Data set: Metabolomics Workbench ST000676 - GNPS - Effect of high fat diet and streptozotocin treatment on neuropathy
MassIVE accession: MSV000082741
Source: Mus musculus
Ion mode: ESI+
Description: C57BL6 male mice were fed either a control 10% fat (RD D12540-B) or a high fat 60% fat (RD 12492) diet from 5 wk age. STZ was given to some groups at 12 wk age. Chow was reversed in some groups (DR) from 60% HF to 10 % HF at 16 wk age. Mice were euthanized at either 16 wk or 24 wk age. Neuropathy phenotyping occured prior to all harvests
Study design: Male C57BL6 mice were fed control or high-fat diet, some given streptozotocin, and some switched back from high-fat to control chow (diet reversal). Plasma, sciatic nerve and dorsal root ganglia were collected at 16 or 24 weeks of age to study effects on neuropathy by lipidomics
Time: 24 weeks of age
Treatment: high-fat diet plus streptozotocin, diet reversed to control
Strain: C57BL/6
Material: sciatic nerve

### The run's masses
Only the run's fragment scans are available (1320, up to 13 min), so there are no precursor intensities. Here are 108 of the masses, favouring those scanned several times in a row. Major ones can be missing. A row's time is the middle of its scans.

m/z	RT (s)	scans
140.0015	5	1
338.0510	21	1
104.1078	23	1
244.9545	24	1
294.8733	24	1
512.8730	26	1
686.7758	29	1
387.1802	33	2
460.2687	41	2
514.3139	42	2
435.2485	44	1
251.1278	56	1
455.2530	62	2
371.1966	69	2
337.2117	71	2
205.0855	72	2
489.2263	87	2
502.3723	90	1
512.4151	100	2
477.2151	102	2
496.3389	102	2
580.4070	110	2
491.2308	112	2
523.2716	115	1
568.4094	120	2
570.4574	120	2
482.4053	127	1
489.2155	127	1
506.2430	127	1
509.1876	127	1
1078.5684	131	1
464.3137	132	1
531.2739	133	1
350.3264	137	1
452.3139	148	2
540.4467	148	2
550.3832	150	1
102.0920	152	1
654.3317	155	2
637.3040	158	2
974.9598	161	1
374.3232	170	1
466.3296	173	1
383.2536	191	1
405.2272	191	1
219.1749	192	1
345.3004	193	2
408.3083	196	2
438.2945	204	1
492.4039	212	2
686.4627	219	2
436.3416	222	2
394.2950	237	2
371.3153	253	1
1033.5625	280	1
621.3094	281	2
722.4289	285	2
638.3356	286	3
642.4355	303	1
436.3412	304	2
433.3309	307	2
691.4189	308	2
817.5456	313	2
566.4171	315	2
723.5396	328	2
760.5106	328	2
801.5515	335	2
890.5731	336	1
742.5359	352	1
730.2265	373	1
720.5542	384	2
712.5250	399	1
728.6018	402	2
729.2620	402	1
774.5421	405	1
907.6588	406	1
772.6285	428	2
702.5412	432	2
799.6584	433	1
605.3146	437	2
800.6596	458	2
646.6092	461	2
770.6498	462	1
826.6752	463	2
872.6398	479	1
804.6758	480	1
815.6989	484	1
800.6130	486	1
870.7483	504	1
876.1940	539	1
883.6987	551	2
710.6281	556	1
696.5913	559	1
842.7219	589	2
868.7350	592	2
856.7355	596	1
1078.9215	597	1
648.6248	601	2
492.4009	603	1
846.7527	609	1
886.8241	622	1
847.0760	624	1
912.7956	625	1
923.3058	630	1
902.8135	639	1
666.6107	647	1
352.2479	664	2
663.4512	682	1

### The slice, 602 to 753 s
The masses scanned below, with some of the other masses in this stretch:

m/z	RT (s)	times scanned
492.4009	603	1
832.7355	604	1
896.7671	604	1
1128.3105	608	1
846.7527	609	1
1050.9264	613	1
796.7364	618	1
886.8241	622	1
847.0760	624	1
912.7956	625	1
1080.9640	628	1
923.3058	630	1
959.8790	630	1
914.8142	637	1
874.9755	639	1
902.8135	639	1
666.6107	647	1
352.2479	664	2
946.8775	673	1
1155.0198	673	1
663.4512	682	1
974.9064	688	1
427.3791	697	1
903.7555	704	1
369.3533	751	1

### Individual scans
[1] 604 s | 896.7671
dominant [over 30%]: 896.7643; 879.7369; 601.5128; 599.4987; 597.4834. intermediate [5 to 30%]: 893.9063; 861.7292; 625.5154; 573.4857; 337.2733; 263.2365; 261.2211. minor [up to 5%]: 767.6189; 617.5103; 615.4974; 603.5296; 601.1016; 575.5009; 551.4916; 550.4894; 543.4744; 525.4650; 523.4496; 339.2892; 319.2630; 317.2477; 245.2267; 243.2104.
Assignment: Neutral losses: H2O + NH3 to 861.7292. Peaks explained: 861.7292 C57H97O5+, 625.5154 C41H69O4+. Composition C57H102NO6+; not identified further.

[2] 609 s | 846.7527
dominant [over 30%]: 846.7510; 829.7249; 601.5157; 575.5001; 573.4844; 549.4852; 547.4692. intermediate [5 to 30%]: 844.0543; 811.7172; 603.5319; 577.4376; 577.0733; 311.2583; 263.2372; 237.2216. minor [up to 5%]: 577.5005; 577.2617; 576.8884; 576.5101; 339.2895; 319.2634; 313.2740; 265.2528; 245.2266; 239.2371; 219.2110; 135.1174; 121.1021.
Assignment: Peaks explained: 829.7249 C53H97O6+, 601.5157 C39H69O4+, 575.5001 C37H67O4+, 573.4844 C37H65O4+, 549.4852 C35H65O4+, 547.4692 C35H63O4+. Composition C53H100NO6+; not identified further. Class: Glycerolipids.

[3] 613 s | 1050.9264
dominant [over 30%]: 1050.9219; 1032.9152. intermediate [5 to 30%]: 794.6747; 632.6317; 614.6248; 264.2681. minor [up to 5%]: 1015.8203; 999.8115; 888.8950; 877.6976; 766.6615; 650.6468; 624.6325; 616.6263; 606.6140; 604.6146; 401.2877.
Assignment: Fragments: 1032.9152 C64H122NO8+, 650.6468 C42H84NO3+, 632.6317 C42H82NO2+, 614.6248 C42H80NO+, 264.2681 C18H34N+. C64H124NO9+; most likely C64H123NO9 as [M+H]+. No structure assigned.
Structure candidates for C64H123NO9 [M+H]+, most likely first: CCCCCCCCCCCCCC=CC(O)C(COC1OC(CO)C(O)C(O)C1OC(=O)CCCCCCCCCCCCCCC)NC(=O)CCCCCCCCCCCCCCCCCCCCCCC (in silico), p=17%; CCCCCCCCCCCCCC=CC(O)C(COC1OC(COC(=O)CCCCCCCCCCCCCCC)C(O)C(O)C1O)NC(=O)CCCCCCCCCCCCCCCCCCCCCCC (in silico), p=7%; other, p=76%

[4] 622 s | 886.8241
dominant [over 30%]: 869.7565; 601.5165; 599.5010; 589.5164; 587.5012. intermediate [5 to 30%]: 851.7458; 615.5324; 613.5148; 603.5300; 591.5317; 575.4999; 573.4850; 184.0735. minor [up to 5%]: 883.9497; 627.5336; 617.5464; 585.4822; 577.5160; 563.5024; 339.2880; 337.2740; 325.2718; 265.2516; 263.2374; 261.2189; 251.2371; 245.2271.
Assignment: Assigned product ions: 601.5165 C39H69O4+, 589.5164 C38H69O4+, 587.5012 C38H67O4+. Best formula C57H104O5 as [M+NH4]+; not identified further.

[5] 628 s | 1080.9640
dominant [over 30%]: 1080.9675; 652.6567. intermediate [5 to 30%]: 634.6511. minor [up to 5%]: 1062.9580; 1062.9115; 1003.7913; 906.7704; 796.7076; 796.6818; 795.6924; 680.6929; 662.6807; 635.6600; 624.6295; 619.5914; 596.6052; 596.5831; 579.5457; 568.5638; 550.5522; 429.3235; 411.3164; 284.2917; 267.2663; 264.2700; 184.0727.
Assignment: Best ion formula, uncertain: C66H128NO9+. What was isolated is the M+2 isotope of that ion.

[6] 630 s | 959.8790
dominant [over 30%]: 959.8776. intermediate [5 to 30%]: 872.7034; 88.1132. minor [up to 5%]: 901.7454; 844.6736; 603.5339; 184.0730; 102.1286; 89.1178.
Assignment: Best ion formula, uncertain: C61H116NO6+. What was isolated is the M+1 isotope of that ion.

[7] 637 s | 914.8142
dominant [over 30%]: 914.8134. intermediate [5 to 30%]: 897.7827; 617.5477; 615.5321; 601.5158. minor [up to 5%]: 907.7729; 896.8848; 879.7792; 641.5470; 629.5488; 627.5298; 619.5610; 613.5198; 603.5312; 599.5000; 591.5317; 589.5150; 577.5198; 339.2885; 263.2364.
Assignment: Assigned product ions: 617.5477 C40H73O4+, 615.5321 C40H71O4+, 603.5312 C39H71O4+, 601.5158 C39H69O4+, 599.5000 C39H67O4+, 591.5317 C38H71O4+. Composition C58H108NO6+; not identified further. Class: Glycerolipids.

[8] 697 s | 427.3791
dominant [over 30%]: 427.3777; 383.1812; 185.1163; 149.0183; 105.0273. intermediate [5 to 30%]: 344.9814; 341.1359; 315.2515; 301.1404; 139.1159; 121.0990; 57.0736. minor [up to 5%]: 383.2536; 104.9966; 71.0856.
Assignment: Assigned product ions: 315.2515 C18H35O4+, 185.1163 C10H17O3+. Composition C26H51O4+; not identified further.

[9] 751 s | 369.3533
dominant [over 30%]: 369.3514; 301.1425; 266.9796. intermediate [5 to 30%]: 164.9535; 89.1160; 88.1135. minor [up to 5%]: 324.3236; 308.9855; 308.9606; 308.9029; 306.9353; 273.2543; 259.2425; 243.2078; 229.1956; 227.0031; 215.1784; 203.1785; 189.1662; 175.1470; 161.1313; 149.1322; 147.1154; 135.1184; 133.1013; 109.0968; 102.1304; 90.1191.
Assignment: Best ion formula, uncertain: C27H45+. This spectrum alone may not be enough to confirm it.

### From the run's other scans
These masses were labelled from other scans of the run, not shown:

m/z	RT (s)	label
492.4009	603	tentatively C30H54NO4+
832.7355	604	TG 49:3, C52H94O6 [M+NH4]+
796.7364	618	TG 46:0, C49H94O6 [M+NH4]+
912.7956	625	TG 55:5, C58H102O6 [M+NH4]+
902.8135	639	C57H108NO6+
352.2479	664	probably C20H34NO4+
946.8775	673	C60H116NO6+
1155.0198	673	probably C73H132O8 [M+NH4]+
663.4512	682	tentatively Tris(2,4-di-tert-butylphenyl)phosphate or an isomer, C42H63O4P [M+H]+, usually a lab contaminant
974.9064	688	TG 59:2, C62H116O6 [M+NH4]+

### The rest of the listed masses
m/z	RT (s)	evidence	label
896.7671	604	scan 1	probably C57H102NO6+
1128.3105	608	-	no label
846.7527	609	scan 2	C53H100NO6+
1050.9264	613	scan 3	probably C64H123NO9 [M+H]+
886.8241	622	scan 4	probably C57H104O5 [M+NH4]+
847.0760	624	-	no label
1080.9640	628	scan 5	perhaps an isotope peak of C66H128NO9+
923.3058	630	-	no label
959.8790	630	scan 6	perhaps an isotope peak of C61H116NO6+
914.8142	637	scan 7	C58H108NO6+
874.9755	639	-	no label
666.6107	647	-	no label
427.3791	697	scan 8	probably C26H51O4+
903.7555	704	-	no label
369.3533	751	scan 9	tentatively C27H45+